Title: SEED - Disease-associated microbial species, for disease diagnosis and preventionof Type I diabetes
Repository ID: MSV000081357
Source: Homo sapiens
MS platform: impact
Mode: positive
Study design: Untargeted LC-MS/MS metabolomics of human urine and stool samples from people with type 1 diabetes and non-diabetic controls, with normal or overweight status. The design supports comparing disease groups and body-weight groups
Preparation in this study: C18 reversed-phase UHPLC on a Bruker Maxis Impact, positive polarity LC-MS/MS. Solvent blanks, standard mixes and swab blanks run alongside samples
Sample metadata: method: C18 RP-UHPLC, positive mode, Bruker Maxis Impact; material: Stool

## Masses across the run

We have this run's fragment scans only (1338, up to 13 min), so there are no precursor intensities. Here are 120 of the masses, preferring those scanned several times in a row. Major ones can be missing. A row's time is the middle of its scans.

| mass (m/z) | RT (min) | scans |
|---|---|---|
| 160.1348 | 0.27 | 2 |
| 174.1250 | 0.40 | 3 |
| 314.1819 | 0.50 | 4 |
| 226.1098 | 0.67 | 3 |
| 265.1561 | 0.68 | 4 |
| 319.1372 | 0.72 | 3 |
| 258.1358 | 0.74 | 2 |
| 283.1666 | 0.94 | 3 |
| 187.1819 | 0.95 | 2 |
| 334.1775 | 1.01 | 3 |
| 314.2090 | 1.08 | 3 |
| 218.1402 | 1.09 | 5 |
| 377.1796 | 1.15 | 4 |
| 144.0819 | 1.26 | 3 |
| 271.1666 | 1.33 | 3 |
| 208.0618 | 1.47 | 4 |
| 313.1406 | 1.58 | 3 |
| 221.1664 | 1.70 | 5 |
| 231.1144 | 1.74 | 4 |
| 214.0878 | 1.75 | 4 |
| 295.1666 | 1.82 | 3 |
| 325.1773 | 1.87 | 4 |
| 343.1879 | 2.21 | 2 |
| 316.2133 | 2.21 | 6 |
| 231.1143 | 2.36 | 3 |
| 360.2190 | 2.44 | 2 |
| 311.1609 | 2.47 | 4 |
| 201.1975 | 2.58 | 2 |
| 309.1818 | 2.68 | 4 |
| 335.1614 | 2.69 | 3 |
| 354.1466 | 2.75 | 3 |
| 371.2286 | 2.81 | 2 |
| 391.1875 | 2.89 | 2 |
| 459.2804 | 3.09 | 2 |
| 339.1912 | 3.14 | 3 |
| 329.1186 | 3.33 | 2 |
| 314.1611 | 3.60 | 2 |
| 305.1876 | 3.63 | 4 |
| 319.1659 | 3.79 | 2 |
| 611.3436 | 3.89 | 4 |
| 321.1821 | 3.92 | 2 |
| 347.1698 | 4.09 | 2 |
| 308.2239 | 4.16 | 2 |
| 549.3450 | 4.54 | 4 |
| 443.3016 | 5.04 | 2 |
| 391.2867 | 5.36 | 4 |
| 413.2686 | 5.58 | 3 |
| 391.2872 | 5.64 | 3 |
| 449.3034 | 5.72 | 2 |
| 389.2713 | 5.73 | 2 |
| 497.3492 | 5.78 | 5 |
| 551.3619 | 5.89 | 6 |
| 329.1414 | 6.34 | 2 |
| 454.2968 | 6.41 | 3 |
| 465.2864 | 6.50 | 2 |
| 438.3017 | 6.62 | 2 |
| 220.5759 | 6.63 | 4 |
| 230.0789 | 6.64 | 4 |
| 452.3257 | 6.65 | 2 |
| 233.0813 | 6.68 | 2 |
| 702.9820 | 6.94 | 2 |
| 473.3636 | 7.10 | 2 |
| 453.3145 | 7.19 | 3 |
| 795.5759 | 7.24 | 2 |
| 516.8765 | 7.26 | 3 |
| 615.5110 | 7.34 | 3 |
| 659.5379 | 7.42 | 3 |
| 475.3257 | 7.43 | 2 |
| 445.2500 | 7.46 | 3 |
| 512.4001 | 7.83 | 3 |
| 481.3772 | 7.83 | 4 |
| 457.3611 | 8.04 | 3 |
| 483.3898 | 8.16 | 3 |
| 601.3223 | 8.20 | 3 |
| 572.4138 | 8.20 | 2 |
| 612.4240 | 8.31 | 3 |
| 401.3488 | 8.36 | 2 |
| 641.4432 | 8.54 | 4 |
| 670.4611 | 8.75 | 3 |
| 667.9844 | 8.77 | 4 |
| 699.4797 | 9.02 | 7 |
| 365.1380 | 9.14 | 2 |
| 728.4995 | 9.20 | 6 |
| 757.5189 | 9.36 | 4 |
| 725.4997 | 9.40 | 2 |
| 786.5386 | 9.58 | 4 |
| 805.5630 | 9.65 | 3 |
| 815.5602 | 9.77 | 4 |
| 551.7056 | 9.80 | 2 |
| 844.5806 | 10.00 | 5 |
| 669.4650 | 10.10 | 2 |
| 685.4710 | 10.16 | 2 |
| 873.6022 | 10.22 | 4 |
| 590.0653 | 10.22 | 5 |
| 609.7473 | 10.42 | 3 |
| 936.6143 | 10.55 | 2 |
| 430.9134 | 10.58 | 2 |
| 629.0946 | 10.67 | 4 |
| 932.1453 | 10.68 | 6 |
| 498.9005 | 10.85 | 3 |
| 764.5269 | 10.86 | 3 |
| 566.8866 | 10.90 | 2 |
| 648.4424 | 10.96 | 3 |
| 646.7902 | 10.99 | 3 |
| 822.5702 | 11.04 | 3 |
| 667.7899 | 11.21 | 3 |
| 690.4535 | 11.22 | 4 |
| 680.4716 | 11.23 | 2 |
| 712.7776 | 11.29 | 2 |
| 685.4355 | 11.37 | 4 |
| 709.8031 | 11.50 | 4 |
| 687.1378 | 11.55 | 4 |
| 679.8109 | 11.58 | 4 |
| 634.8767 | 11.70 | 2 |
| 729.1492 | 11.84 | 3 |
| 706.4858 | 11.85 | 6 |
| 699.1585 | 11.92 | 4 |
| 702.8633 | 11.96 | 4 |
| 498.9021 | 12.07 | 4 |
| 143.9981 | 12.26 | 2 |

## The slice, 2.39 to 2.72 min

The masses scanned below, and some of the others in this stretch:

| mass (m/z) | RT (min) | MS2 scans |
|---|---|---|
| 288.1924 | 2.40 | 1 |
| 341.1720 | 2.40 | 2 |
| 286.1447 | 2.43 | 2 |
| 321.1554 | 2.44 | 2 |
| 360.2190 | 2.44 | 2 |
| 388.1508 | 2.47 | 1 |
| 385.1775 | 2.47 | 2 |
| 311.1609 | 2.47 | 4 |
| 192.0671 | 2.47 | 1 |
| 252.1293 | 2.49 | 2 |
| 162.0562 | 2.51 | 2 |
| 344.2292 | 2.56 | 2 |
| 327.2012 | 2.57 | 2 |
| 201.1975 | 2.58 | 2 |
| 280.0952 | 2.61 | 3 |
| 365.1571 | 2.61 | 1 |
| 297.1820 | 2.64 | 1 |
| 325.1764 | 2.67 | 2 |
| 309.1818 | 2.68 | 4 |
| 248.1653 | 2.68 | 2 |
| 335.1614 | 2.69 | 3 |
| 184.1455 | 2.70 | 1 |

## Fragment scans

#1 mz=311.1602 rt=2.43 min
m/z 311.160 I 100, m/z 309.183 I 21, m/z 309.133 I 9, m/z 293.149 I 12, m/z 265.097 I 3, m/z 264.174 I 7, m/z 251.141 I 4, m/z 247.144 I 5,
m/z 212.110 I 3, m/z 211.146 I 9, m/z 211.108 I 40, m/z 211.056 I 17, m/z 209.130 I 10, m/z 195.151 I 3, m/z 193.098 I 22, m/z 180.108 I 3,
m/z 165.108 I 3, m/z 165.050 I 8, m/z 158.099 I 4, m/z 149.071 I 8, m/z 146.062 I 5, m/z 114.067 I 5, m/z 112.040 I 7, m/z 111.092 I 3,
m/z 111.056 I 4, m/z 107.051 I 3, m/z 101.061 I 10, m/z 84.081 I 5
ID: Precursor loses H2O to 293.149, CH2O2 + H2O to 247.144. Low-mass fragments fit 158.099 C11H12N+, 112.040 C5H6NO2+, 111.092 C6H11N2+, 111.056 C5H7N2O+, 107.051 C7H7O+, 84.081 C5H10N+.

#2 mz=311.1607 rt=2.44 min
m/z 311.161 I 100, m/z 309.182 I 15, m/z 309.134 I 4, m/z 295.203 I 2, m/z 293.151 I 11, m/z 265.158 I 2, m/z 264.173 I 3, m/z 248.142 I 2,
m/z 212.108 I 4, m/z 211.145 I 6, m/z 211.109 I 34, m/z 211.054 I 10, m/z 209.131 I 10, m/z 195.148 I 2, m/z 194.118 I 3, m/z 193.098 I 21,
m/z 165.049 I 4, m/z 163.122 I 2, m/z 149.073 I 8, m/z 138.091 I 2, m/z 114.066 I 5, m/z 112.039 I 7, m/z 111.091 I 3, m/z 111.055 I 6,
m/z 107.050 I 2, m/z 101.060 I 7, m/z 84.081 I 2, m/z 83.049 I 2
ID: Best ion formula, uncertain: C15H23N2O5+.
Peak formulas, by exact mass:
  311.161 = C15H23N2O5+ precursor
  293.151 = C15H21N2O4+ (H2O lost)
  265.158 = C14H21N2O3+ (CH2O2 lost)
  212.108 = C14H14NO+
  211.145 = C11H19N2O2+
  211.109 = C10H15N2O3+
  209.131 = C11H17N2O2+
  194.118 = C11H16NO2+
  193.098 = C10H13N2O2+
  149.073 = C8H9N2O+
  138.091 = C8H12NO+
  112.039 = C5H6NO2+
  107.050 = C7H7O+
  101.060 = C5H9O2+
  84.081 = C5H10N+
  83.049 = C5H7O+

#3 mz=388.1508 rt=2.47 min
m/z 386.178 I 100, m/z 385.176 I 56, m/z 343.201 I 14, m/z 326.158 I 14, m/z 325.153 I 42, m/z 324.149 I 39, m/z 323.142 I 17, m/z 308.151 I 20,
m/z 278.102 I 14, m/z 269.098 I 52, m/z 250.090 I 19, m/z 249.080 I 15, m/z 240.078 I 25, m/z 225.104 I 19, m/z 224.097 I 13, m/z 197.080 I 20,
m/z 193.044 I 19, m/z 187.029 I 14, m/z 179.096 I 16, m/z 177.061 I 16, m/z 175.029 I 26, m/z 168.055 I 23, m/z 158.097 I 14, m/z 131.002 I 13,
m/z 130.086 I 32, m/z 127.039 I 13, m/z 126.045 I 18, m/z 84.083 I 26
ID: Low-mass fragments fit 84.083 C5H10N+. Commonly read as 84.083 (lysine or pipecolate immonium), though other structures fit.

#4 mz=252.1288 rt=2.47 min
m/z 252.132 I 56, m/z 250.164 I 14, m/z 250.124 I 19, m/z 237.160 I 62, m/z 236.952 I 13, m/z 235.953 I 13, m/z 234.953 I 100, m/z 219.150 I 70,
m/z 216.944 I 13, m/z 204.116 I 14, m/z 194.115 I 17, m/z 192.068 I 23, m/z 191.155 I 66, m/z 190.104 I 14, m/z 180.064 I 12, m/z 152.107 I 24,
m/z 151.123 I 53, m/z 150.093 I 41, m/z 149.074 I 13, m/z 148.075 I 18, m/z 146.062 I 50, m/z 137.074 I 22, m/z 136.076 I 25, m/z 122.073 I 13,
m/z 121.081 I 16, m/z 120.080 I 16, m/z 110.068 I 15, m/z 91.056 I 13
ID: Low-mass fragments fit 91.056 C7H7+.

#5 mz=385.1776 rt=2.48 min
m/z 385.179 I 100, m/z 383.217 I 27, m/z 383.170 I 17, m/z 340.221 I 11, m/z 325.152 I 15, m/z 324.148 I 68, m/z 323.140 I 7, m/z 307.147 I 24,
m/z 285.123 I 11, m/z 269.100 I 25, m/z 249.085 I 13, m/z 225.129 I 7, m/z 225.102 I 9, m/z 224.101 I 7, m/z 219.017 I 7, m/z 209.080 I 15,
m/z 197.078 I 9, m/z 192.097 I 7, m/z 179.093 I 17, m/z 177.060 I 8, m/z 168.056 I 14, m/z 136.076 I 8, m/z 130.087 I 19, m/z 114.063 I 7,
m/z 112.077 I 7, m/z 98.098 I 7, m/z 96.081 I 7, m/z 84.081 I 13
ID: Low-mass fragments fit 112.077 C6H10NO+, 98.098 C6H12N+, 96.081 C6H10N+, 84.081 C5H10N+. Commonly read as 84.081 (lysine or pipecolate immonium), though other structures fit.

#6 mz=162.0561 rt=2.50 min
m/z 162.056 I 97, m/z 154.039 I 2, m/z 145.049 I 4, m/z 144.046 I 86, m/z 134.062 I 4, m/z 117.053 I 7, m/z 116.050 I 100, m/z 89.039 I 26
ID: Likely formula C9H7NO2 ([M+H]+, ion C9H8NO2+). Likely class: Quinolines and derivatives.
Peak formulas, by exact mass:
  162.056 = C9H8NO2+ precursor
  144.046 = C9H6NO+ (H2O lost)
  134.062 = C8H8NO+ (CO lost)
  116.050 = C8H6N+ (CH2O2 lost)
  89.039 = C7H5+ (C2H3NO2 lost)

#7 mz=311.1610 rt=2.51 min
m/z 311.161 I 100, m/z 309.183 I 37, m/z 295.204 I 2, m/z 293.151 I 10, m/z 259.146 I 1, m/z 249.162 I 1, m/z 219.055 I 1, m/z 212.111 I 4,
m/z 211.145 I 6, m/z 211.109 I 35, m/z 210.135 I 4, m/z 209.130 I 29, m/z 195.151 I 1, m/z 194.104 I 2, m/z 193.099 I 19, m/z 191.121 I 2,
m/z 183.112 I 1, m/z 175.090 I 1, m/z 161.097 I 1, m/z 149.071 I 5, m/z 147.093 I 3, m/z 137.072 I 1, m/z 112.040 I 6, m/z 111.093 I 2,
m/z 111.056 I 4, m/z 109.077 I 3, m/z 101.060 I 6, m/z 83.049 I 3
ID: Precursor loses H2O to 293.151. Low-mass fragments fit 112.040 C5H6NO2+, 111.093 C6H11N2+, 111.056 C5H7N2O+, 109.077 C6H9N2+.

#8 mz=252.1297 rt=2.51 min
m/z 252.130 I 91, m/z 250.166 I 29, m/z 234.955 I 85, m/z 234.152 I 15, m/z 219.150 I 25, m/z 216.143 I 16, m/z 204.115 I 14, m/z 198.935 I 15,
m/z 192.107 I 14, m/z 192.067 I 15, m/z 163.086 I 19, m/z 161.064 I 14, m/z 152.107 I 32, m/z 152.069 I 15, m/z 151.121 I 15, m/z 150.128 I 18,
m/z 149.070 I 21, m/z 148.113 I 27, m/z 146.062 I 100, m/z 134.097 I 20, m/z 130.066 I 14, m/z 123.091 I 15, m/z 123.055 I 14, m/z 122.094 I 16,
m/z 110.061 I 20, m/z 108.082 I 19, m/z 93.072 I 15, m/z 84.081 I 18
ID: No confident match or formula.

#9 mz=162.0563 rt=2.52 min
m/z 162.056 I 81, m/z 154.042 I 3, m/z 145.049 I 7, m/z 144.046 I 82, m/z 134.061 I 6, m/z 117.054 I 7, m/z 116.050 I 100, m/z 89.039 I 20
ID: Likely formula C9H7NO2 ([M+H]+, ion C9H8NO2+). Likely class: Quinolines and derivatives.
Peak formulas, by exact mass:
  162.056 = C9H8NO2+ precursor
  144.046 = C9H6NO+ (H2O lost)
  134.061 = C8H8NO+ (CO lost)
  116.050 = C8H6N+ (CH2O2 lost)
  89.039 = C7H5+ (C2H3NO2 lost)

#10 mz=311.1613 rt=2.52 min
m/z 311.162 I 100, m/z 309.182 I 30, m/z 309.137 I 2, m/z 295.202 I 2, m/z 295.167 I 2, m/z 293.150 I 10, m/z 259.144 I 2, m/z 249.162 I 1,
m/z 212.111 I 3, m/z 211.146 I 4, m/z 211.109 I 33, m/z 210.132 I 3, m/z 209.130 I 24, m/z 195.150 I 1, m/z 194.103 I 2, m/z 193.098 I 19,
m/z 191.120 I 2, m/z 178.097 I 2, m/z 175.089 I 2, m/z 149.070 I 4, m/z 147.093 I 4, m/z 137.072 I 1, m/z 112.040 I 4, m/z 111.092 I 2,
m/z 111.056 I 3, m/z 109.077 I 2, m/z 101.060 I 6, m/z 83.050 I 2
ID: Precursor loses H2O to 293.150. Low-mass fragments fit 111.056 C5H7N2O+, 109.077 C6H9N2+, 83.050 C5H7O+.

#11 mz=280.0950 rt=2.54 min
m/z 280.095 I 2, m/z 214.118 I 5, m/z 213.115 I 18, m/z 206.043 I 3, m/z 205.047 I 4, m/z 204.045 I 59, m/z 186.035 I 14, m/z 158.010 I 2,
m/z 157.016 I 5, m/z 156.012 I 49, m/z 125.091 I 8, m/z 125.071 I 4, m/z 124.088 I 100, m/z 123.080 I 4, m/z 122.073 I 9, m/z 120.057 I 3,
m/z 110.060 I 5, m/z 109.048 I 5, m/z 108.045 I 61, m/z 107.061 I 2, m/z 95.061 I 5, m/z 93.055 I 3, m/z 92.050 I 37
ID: Candidate ion formulas, none certain: C12H14N3O5+, score 0.63. The first would be C12H13N3O5 as [M+H]+. Assuming C12H14N3O5+: peaks explained: 124.088 C6H10N3+, 122.073 C6H8N3+, 110.060 C6H8NO+, 108.045 C6H6NO+, 95.061 C5H7N2+, 92.050 C6H6N+.

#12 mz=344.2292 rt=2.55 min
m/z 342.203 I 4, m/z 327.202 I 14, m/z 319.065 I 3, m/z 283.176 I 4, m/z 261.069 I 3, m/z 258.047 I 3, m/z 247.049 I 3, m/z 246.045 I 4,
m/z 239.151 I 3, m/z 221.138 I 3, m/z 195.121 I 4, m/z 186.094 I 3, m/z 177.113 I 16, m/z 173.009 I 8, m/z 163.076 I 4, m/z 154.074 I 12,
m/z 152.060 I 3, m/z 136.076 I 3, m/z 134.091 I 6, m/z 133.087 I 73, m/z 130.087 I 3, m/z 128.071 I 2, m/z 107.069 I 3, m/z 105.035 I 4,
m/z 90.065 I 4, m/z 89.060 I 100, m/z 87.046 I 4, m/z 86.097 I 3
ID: C14H30O8, seen as [M+NH4]+; assigned to heptaethylene glycol, OCCOCCOCCOCCOCCOCCOCCO. Likely class: Organooxygen compounds.
Peak formulas, by exact mass:
  327.202 = C14H31O8+ (NH3 lost)
  177.113 = C8H17O4+ (*CCOCCOCCOCCO)
  133.087 = C6H13O3+ (*CCOCCOCCO)
  105.035 = C7H5O+
  89.060 = C4H9O2+ (*CCOCCO)
  87.046 = C4H7O2+
Chance of each structure for C14H30O8 [M+NH4]+:
  heptaethylene glycol, OCCOCCOCCOCCOCCOCCOCCO, p=92%
  not listed, p=8%

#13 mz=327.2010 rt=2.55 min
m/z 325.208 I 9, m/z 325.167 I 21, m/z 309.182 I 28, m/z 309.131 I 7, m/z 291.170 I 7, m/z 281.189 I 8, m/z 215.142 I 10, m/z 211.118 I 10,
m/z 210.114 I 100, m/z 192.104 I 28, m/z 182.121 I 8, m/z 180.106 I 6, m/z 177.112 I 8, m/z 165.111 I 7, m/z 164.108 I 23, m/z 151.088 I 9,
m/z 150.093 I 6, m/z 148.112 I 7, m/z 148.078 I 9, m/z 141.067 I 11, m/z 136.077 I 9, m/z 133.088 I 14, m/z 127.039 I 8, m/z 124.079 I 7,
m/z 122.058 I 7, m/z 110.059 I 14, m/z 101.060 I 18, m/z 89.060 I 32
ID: Elutes with scan 12, and together they fit one molecule, C14H30O8, as [M+NH4]+ there and [M+H]+ here. Going by this scan only: Low-mass fragments fit 141.067 C6H9N2O2+, 89.060 C4H9O2+. Commonly read as 89.060 (polyethylene glycol unit), though other structures fit.

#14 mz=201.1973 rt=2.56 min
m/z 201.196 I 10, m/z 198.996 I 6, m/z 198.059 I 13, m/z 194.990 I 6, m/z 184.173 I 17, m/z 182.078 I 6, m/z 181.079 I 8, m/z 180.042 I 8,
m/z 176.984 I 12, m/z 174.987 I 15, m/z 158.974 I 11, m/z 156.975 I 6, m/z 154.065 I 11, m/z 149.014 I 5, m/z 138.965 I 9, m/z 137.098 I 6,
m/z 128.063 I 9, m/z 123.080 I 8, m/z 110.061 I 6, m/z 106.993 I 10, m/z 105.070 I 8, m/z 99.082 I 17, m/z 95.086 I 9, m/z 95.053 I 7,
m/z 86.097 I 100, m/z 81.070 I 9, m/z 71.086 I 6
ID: Likely formula C11H24N2O ([M+H]+, ion C11H25N2O+).
Peak formulas, by exact mass:
  201.196 = C11H25N2O+ precursor
  105.070 = C8H9+
  99.082 = C6H11O+
  95.086 = C7H11+
  86.097 = C5H12N+
  81.070 = C6H9+
  71.086 = C5H11+

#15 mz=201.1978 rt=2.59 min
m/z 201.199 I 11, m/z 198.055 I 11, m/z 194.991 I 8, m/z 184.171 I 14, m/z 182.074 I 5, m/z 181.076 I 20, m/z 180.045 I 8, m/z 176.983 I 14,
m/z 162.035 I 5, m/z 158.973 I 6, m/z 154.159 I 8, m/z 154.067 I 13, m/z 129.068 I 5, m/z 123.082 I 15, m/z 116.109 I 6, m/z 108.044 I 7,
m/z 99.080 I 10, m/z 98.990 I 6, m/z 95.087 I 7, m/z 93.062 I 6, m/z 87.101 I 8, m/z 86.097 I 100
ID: Likely formula C11H24N2O ([M+H]+, ion C11H25N2O+).
Peak formulas, by exact mass:
  201.199 = C11H25N2O+ precursor
  184.171 = C11H22NO+ (NH3 lost)
  154.159 = C10H20N+ (CH5NO lost)
  116.109 = C6H14NO+ (C5H11N lost)
  95.087 = C7H11+
  86.097 = C5H12N+

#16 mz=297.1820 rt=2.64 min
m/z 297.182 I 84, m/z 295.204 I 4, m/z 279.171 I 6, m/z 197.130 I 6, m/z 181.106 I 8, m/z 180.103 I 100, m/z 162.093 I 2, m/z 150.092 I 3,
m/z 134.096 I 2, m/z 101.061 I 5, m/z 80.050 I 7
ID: Best ion formula, uncertain: C15H25N2O4+. A better scan would help confirm this.
Peak formulas, by exact mass:
  297.182 = C15H25N2O4+ precursor
  279.171 = C15H23N2O3+ (H2O lost)
  197.130 = C10H17N2O2+
  180.103 = C10H14NO2+
  101.061 = C5H9O2+
  80.050 = C5H6N+

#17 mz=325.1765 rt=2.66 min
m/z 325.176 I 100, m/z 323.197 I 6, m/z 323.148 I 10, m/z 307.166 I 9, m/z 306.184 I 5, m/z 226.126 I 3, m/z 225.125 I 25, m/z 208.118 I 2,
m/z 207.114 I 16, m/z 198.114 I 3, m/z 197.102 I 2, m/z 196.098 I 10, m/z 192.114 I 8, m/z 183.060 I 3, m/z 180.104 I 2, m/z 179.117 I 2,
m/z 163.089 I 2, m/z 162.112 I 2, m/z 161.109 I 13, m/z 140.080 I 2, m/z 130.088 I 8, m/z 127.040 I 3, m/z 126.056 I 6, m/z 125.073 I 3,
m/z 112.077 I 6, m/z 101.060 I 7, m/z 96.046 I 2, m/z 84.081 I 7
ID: Best ion formula, uncertain: C16H25N2O5+. A better scan would help confirm this.
Peak formulas, by exact mass:
  325.176 = C16H25N2O5+ precursor
  307.166 = C16H23N2O4+ (H2O lost)
  225.125 = C11H17N2O3+
  207.114 = C11H15N2O2+
  198.114 = C10H16NO3+
  196.098 = C10H14NO3+
  180.104 = C10H14NO2+
  163.089 = C9H11N2O+
  161.109 = C10H13N2+
  130.088 = C6H12NO2+
  127.040 = C6H7O3+
  126.056 = C6H8NO2+
  125.073 = C6H9N2O+
  112.077 = C6H10NO+
  101.060 = C5H9O2+
  96.046 = C5H6NO+
  84.081 = C5H10N+

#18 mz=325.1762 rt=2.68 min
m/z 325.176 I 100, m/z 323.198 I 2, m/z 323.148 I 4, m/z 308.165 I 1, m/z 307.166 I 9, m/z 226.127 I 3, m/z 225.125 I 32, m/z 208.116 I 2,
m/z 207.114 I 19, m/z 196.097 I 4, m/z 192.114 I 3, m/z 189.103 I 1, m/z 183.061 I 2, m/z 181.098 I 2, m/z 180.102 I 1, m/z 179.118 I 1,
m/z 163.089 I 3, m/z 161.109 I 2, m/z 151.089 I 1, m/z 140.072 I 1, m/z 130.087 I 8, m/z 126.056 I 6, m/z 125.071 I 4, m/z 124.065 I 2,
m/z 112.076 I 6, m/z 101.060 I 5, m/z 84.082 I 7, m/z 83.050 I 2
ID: Best ion formula, uncertain: C16H25N2O5+.
Peak formulas, by exact mass:
  325.176 = C16H25N2O5+ precursor
  307.166 = C16H23N2O4+ (H2O lost)
  225.125 = C11H17N2O3+
  207.114 = C11H15N2O2+
  196.097 = C10H14NO3+
  189.103 = C11H13N2O+
  181.098 = C9H13N2O2+
  180.102 = C10H14NO2+
  179.118 = C10H15N2O+
  163.089 = C9H11N2O+
  161.109 = C10H13N2+
  140.072 = C7H10NO2+
  130.087 = C6H12NO2+
  126.056 = C6H8NO2+
  112.076 = C6H10NO+
  101.060 = C5H9O2+
  84.082 = C5H10N+
  83.050 = C5H7O+

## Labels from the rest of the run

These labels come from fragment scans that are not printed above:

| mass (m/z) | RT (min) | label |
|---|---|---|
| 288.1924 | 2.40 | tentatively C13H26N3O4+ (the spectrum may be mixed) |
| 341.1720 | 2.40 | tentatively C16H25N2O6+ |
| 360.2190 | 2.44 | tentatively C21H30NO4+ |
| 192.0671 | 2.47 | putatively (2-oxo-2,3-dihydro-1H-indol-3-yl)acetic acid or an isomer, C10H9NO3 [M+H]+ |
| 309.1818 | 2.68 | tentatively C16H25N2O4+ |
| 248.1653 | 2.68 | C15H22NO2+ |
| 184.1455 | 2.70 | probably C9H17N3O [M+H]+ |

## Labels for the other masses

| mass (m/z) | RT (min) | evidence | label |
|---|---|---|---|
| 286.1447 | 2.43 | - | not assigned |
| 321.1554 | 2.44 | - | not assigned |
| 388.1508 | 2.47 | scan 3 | not assigned |
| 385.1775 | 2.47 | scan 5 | not assigned |
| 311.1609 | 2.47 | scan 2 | tentatively C15H23N2O5+ |
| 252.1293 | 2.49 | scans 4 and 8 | not assigned |
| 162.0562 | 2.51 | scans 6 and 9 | probably C9H7NO2 [M+H]+ |
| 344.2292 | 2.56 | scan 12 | heptaethylene glycol, C14H30O8 [M+NH4]+, usually a lab contaminant |
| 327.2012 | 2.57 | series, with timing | probably [M+H]+ of the molecule that gives 344.2292 (heptaethylene glycol), usually a lab contaminant |
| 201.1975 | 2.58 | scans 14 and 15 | probably C11H24N2O [M+H]+ |
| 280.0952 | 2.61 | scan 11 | not assigned |
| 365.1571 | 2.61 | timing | probably [M+K]+ of the molecule that gives 344.2292 (heptaethylene glycol), usually a lab contaminant |
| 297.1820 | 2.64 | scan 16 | tentatively C15H25N2O4+ |
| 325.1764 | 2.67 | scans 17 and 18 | tentatively C16H25N2O5+ |
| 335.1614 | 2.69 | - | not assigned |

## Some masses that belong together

- At 2.56 min, 3 masses probably come from one molecule, heptaethylene glycol (C14H30O8), usually a lab contaminant: 344.2292 [M+NH4]+, 327.2012 [M+H]+ and 365.1571 [M+K]+.